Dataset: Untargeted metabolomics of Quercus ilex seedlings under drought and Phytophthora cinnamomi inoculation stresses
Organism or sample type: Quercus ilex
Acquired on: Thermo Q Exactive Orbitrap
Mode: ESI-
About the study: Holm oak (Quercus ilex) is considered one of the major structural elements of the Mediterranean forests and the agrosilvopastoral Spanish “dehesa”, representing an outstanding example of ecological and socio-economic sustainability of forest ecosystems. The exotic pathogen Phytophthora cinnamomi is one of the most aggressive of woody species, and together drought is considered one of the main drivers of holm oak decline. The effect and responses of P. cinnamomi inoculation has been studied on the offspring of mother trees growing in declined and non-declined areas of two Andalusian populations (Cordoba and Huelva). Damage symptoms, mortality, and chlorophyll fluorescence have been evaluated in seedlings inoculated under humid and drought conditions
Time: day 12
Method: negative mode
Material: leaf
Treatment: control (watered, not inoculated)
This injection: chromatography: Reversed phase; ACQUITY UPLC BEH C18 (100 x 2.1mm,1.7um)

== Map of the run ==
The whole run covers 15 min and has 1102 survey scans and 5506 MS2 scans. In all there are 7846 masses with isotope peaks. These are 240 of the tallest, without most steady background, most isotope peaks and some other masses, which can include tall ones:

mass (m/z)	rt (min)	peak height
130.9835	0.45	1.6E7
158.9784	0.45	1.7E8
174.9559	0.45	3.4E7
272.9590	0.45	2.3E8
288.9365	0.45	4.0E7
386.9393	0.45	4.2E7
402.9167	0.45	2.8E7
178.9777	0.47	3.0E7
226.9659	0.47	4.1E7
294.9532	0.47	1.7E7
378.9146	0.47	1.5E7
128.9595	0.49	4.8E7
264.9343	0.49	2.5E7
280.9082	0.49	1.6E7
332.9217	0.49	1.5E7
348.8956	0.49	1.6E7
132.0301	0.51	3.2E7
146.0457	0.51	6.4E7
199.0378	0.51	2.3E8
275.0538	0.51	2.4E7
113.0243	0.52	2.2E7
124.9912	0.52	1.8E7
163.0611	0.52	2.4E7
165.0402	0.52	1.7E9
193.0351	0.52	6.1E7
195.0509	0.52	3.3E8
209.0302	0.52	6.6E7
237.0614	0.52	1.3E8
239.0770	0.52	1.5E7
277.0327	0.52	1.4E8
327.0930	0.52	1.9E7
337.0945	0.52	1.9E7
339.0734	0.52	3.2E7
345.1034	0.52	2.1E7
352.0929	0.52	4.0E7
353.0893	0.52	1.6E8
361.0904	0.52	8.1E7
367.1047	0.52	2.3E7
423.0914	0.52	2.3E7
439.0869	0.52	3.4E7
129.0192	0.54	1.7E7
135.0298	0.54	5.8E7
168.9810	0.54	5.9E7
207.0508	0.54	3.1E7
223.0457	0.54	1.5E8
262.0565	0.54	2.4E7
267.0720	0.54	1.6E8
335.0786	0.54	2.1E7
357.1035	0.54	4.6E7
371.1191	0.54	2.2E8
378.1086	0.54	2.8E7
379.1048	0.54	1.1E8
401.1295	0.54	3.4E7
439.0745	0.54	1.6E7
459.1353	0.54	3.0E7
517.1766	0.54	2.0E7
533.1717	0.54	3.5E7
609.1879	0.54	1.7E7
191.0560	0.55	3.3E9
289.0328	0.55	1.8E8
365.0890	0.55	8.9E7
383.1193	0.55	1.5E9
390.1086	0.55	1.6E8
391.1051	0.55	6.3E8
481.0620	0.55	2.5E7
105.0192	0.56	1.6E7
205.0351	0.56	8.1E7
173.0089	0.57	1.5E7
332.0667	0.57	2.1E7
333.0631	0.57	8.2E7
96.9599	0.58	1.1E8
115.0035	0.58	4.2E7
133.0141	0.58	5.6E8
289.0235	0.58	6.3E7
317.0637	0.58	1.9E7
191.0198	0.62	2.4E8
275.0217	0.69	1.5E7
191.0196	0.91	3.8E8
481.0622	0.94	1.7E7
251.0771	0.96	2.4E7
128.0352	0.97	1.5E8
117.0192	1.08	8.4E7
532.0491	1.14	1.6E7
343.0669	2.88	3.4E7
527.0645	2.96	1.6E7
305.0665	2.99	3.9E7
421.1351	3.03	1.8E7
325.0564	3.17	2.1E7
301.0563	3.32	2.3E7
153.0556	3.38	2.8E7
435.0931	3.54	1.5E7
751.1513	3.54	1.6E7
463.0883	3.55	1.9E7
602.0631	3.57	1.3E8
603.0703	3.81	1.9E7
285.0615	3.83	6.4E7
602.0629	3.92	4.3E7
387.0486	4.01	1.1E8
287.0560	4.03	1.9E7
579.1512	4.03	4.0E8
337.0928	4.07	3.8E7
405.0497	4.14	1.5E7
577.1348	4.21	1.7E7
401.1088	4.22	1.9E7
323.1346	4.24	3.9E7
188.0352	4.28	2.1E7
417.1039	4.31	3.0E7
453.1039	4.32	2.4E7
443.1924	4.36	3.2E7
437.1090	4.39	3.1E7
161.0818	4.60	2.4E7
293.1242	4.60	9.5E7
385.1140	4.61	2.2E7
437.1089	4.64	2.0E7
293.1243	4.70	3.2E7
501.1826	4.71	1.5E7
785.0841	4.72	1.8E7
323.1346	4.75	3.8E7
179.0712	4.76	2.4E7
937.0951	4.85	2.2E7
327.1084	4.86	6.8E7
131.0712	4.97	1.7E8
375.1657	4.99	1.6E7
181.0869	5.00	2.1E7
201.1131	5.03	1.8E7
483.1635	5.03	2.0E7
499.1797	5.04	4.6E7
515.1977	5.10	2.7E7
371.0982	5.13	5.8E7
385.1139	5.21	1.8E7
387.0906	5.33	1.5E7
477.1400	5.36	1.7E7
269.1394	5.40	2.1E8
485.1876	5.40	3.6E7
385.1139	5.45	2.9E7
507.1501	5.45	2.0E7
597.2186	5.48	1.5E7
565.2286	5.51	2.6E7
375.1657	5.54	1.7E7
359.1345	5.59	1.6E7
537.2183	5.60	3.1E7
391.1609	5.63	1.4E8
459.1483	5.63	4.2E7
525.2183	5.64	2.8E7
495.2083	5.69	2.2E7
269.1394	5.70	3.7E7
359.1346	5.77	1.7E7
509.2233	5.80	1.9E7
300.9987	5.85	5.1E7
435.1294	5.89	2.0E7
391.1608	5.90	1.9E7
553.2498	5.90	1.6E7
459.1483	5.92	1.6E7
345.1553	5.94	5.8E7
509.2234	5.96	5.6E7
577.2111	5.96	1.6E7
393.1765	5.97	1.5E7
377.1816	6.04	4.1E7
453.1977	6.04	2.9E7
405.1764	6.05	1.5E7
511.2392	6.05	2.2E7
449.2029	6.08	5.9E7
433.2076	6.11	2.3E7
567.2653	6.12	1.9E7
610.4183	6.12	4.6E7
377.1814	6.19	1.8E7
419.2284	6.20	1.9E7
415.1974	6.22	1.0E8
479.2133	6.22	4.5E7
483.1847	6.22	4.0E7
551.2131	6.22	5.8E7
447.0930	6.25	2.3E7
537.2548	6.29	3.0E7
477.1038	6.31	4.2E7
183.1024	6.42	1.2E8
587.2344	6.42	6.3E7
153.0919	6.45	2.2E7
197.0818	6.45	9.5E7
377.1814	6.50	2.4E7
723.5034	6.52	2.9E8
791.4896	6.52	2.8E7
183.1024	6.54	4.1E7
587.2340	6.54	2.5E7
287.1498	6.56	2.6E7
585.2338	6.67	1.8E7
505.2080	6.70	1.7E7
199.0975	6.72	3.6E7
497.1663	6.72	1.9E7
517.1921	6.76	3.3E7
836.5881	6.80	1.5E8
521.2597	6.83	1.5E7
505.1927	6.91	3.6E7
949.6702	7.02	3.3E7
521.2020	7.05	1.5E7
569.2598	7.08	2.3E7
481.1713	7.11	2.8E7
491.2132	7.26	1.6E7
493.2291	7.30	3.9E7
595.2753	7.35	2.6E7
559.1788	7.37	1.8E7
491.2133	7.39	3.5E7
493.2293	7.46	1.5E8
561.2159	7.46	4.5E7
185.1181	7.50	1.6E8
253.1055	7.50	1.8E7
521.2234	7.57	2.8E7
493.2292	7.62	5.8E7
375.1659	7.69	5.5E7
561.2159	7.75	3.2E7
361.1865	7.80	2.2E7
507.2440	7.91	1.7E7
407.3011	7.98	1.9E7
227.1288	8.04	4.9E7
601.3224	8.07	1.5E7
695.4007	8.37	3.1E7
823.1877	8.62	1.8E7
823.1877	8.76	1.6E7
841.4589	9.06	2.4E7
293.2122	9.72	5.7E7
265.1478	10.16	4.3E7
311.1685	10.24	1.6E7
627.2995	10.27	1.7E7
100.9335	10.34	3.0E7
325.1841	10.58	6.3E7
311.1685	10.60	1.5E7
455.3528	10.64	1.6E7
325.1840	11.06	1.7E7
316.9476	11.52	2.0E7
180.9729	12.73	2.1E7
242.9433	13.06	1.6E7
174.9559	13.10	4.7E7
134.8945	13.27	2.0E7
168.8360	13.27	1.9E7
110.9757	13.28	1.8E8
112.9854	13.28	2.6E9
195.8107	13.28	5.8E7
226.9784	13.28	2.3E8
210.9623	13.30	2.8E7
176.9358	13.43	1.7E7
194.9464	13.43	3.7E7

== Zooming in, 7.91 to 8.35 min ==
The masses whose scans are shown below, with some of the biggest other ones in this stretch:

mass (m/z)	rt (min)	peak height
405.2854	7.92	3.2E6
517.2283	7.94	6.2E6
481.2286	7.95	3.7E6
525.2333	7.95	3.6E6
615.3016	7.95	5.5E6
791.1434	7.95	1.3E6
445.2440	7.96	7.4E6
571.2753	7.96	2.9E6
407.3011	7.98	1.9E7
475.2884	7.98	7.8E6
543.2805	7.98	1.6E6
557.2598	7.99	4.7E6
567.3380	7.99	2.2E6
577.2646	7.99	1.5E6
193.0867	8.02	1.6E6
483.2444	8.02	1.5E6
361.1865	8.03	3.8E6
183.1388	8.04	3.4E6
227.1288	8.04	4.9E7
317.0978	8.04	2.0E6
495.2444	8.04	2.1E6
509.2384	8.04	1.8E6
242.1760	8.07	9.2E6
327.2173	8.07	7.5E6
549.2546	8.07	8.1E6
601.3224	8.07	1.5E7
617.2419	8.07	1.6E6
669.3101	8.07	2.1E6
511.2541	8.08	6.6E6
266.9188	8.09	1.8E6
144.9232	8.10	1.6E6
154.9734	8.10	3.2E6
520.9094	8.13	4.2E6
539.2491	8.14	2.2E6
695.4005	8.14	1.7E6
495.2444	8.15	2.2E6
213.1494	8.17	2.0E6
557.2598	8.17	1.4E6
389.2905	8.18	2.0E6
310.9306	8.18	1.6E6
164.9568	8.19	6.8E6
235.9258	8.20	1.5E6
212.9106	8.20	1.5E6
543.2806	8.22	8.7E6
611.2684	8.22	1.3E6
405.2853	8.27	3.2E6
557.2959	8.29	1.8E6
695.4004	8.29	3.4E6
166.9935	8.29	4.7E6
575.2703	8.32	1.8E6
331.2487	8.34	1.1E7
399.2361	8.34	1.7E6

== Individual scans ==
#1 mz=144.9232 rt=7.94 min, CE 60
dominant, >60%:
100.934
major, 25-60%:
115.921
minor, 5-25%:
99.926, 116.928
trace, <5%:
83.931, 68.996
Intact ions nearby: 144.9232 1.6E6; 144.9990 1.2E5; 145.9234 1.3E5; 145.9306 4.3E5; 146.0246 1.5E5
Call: Reads as inorganic or metal-containing ion. Confidence 0.80.

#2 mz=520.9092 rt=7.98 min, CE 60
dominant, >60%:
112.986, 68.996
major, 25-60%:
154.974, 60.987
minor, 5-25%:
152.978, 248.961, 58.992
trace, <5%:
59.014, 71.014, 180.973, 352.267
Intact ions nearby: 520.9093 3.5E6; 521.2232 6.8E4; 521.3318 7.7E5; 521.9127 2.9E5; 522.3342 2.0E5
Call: Reads as inorganic or metal-containing ion. Confidence 0.80.

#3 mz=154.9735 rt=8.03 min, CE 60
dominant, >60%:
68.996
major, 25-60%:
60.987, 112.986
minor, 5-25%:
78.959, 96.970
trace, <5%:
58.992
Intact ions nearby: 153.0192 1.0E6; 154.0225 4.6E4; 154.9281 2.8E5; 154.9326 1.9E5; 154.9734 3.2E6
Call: Reads as inorganic or metal-containing ion. Confidence 0.80.

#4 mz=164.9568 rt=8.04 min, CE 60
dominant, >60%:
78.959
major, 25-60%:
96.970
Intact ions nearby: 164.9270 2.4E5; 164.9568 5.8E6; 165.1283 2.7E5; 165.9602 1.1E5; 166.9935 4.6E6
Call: [M+Na-2H]- of CH5O6P; best candidate, uncertain: dihydroxymethyl dihydrogen phosphate, O=P(O)(O)OC(O)O. This ion alone may not settle the call. Confidence 0.52.
Peaks: m/z 78.959 O3P-; m/z 96.970 H2O4P-

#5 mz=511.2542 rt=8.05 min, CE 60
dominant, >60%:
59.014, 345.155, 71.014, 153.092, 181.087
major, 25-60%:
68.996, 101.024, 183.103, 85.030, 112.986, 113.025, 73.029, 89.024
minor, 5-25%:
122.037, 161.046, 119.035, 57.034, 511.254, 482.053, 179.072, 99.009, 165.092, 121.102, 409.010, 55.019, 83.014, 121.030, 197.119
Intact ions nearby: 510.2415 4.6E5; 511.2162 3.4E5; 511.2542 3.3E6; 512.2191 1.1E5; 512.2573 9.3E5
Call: C26H39O10-; most likely C26H40O10 as [M-H]-. No structure assigned. Confidence 0.96.
Peaks: m/z 55.019 C3H3O-; m/z 57.034 C3H5O-; m/z 59.014 C2H3O2-; m/z 71.014 C3H3O2-; m/z 73.029 C3H5O2-; m/z 83.014 C4H3O2-; m/z 85.030 C4H5O2-; m/z 89.024 C3H5O3-; m/z 99.009 C4H3O3-; m/z 101.024 C4H5O3-; m/z 113.025 C5H5O3-; m/z 119.035 C4H7O4-; m/z 121.030 C7H5O2-; m/z 121.102 C9H13-; m/z 122.037 C7H6O2-•; m/z 153.092 C9H13O2-; m/z 161.046 C6H9O5-; m/z 165.092 C10H13O2-; m/z 179.072 C10H11O3-; m/z 181.087 C10H13O3-; m/z 183.103 C10H15O3-; m/z 197.119 C11H17O3-; m/z 345.155 C16H25O8-; m/z 511.254 C26H39O10- precursor

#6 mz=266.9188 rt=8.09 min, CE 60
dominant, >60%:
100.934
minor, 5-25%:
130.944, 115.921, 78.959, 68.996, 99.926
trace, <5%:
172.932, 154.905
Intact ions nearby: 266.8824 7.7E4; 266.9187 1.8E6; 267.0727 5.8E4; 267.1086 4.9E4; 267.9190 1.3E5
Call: Reads as inorganic or metal-containing ion. Confidence 0.80.

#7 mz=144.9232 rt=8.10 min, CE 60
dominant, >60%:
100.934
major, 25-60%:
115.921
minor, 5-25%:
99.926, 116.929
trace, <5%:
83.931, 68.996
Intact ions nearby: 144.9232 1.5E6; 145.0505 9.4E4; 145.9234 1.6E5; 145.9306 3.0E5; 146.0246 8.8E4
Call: Reads as inorganic or metal-containing ion. Confidence 0.80.

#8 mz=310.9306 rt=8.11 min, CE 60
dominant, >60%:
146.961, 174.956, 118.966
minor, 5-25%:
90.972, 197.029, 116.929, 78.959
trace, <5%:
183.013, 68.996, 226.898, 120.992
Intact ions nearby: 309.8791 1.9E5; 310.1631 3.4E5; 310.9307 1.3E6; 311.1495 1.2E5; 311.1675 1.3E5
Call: Reads as inorganic or metal-containing ion. Confidence 0.80.

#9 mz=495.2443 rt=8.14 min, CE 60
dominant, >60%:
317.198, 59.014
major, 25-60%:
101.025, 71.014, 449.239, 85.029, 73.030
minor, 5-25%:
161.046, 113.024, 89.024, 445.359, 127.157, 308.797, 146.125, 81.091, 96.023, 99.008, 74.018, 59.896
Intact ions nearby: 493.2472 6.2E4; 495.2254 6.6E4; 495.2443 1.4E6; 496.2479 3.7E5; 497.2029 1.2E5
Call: Level 3: related to the [M+HCOO]- ion of Linalyl beta-vicianoside, C=CC(C)(CCC=C(C)C)OC1OC(COC2OCC(O)C(O)C2O)C(O)C(O)C1O, with +H2 (+2.0157 Da). Likely C21H38O10, observed as [M+HCOO]-. The formula is firmer than the structure.
Peaks: m/z 59.014 C2H3O2-; m/z 71.014 C3H3O2-; m/z 73.030 C3H5O2-; m/z 85.029 C4H5O2-; m/z 89.024 C3H5O3-; m/z 99.008 C4H3O3-; m/z 101.025 C4H5O3-; m/z 113.024 C5H5O3-; m/z 161.046 C6H9O5-; m/z 317.198 C16H29O6-; m/z 449.239 C21H37O10-

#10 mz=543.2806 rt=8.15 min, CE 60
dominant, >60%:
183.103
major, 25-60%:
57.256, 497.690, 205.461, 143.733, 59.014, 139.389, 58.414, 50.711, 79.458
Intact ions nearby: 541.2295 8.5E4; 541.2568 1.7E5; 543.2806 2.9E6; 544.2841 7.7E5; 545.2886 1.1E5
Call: Ion formula probably C27H43O11-. Much of the strong signal is not assigned to this ion.

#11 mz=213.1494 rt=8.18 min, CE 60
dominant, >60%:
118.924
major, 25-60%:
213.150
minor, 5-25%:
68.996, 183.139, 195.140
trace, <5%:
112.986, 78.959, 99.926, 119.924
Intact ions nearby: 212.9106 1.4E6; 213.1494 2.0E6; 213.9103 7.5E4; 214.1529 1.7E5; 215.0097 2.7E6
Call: Ion formula probably C12H21O3-. Much of the strong signal is not assigned to this ion.

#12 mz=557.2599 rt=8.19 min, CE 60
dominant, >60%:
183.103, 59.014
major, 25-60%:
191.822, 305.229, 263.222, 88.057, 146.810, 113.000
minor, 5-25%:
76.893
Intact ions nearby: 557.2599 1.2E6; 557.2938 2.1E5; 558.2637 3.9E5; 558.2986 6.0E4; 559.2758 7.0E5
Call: Ion formula probably C27H41O12-. Confidence 0.68.
Peaks: m/z 59.014 C2H3O2-; m/z 183.103 C10H15O3-; m/z 263.222 C14H31O4-

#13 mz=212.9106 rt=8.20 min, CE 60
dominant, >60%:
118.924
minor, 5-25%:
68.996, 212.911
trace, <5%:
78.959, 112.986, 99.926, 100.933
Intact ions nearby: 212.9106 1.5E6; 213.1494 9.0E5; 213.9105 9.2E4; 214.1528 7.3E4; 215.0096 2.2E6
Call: Reads as inorganic or metal-containing ion. Confidence 0.80.

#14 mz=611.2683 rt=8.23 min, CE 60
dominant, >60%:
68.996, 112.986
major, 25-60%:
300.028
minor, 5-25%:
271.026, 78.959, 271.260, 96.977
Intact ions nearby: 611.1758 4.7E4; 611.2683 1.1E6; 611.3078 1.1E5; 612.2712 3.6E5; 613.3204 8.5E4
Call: Ion formula probably C28H44NaO13-. This ion alone may not settle the call. Confidence 0.76.
Peaks: m/z 68.996 CH2NaO2-; m/z 112.986 C2H2NaO4-; m/z 300.028 C15H8O7-•

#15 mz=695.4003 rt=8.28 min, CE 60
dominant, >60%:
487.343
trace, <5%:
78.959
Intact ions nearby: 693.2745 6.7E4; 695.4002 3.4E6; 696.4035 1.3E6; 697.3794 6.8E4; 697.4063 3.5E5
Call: C37H59O12-; most likely C36H58O10 as [M+HCOO]-. No structure assigned. A better scan would help confirm this. Confidence 0.76.
Candidates for C36H58O10 [M+HCOO]-, with the chance of each: 0.12 Pedunculoside, CC1CCC2(C(=O)OC3OC(CO)C(O)C(O)C3O)CCC3(C)C(=CCC4C5(C)CCC(O)C(C)(CO)C5CCC43C)C2C1(C)O; 0.06 CC1(C)CCC2(C(=O)OC3OC(CO)C(O)C(O)C3O)CCC3(C)C(=CCC4C5(C)CC(O)C(O)C(C)(C)C5CCC43C)C2C1O; 0.04 quadranoside IV, CC1CCC2(C(=O)OC3OC(CO)C(O)C(O)C3O)CCC3(C)C(=CCC4C5(C)CC(O)C(O)C(C)(CO)C5CCC43C)C2C1C; 0.04 Rosamultin, CC1CCC2(C(=O)OC3OC(CO)C(O)C(O)C3O)CCC3(C)C(=CCC4C5(C)CC(O)C(O)C(C)(C)C5CCC43C)C2C1(C)O; 0.03 CC1(C)CCC2(C(=O)OC3OC(CO)C(O)C(O)C3O)CCC3(C)C(=CCC4C5(CO)CC(O)C(O)C(C)(C)C5CCC43C)C2C1; 0.71 none of these
Peaks: m/z 487.343 C30H47O5-

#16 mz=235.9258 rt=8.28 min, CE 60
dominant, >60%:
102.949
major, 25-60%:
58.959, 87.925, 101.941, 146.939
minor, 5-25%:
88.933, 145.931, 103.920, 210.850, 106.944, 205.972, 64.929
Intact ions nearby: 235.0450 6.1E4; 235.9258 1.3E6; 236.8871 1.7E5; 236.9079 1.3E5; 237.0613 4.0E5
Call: Reads as inorganic or metal-containing ion. Confidence 0.80.

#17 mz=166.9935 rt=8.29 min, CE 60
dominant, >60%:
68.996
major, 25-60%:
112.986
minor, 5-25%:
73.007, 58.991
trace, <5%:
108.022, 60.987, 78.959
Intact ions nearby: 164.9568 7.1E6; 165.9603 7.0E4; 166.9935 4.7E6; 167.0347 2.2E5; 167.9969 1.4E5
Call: Likely Hexafluoro-2-propanol, OC(C(F)(F)F)C(F)(F)F (C3H2F6O, [M-H]-). Confidence 0.72.
Candidates for C3H2F6O [M-H]-, with the chance of each: 0.72 Hexafluoro-2-propanol, OC(C(F)(F)F)C(F)(F)F; 0.28 none of these
Peaks: m/z 68.996 CF3-

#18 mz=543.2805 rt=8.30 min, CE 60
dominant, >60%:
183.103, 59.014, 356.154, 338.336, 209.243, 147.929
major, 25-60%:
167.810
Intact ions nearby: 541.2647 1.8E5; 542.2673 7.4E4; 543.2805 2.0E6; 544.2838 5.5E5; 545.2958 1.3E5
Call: Ion formula probably C27H43O11-. A better scan would help confirm this. Much of the strong signal is not assigned to this ion.

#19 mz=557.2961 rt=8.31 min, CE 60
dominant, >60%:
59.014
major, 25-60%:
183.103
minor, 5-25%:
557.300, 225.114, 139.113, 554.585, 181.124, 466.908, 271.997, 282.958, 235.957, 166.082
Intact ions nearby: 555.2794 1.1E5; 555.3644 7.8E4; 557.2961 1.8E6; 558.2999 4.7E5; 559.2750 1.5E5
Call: Low-mass fragments fit 139.113 C9H15O-, 59.014 C2H3O2-. Formula candidates: C23H50N4O5PS2- 0.41. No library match.

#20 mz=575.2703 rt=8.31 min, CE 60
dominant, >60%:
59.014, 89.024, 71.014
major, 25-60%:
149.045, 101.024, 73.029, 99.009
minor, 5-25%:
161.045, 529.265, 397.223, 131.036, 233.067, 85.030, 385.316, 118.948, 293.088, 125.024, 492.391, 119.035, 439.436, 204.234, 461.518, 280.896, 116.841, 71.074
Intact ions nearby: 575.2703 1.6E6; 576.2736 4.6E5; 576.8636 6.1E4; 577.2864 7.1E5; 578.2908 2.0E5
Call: The ion is C27H43O13-. Confidence 1.00.
Peaks: m/z 59.014 C2H3O2-; m/z 71.014 C3H3O2-; m/z 73.029 C3H5O2-; m/z 85.030 C4H5O2-; m/z 89.024 C3H5O3-; m/z 99.009 C4H3O3-; m/z 101.024 C4H5O3-; m/z 119.035 C4H7O4-; m/z 125.024 C6H5O3-; m/z 131.036 C5H7O4-; m/z 149.045 C5H9O5-; m/z 161.045 C6H9O5-; m/z 233.067 C9H13O7-; m/z 293.088 C11H17O9-; m/z 397.223 C21H33O7-; m/z 529.265 C26H41O11-

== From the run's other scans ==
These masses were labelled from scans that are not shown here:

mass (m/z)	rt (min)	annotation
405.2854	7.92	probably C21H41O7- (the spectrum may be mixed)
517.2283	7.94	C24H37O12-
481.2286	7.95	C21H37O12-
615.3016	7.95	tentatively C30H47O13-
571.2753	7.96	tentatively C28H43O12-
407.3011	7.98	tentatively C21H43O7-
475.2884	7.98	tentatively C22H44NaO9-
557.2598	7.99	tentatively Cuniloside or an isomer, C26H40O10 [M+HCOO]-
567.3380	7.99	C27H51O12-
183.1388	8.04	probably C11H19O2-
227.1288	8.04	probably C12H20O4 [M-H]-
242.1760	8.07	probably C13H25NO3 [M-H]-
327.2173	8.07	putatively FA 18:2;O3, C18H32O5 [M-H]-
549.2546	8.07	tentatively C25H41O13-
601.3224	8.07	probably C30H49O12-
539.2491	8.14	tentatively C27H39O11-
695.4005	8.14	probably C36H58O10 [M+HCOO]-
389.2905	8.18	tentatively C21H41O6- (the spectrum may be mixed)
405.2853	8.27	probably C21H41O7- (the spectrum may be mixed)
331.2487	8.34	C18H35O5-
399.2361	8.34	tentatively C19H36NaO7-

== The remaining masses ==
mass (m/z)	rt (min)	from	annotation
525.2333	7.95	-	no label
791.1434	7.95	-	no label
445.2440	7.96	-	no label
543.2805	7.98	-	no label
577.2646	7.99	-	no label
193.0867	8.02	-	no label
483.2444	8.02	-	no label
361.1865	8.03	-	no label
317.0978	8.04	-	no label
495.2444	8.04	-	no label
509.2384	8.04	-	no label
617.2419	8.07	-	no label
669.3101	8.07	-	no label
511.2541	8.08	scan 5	probably C26H40O10 [M-H]-
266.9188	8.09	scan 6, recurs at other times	probably an inorganic or metal-containing ion (perhaps background, or a peak's tail)
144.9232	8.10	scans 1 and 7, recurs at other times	probably an inorganic or metal-containing ion (perhaps background, or a peak's tail)
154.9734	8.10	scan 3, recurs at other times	probably an inorganic or metal-containing ion (perhaps background, or a peak's tail)
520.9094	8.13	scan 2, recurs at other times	probably an inorganic or metal-containing ion (perhaps background, or a peak's tail)
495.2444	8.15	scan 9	probably C21H38O10 [M+HCOO]-
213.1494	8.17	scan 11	tentatively C12H21O3- (the spectrum may be mixed)
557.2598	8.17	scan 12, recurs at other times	tentatively C27H41O12- (perhaps background, or a peak's tail)
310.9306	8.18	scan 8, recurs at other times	probably an inorganic or metal-containing ion (perhaps background, or a peak's tail)
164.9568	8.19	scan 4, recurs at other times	tentatively dihydroxymethyl dihydrogen phosphate, CH5O6P [M+Na-2H]- (perhaps background, or a peak's tail)
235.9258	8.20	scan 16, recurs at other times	probably an inorganic or metal-containing ion (perhaps background, or a peak's tail)
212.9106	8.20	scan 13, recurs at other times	probably an inorganic or metal-containing ion (perhaps background, or a peak's tail)
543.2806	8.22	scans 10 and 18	tentatively C27H43O11- (the spectrum may be mixed)
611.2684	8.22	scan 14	tentatively C28H44NaO13-
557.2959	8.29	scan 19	no label
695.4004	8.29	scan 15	probably C36H58O10 [M+HCOO]-
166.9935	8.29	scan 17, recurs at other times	likely Hexafluoro-2-propanol, C3H2F6O [M-H]- (perhaps background, or a peak's tail)
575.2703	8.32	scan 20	C27H43O13-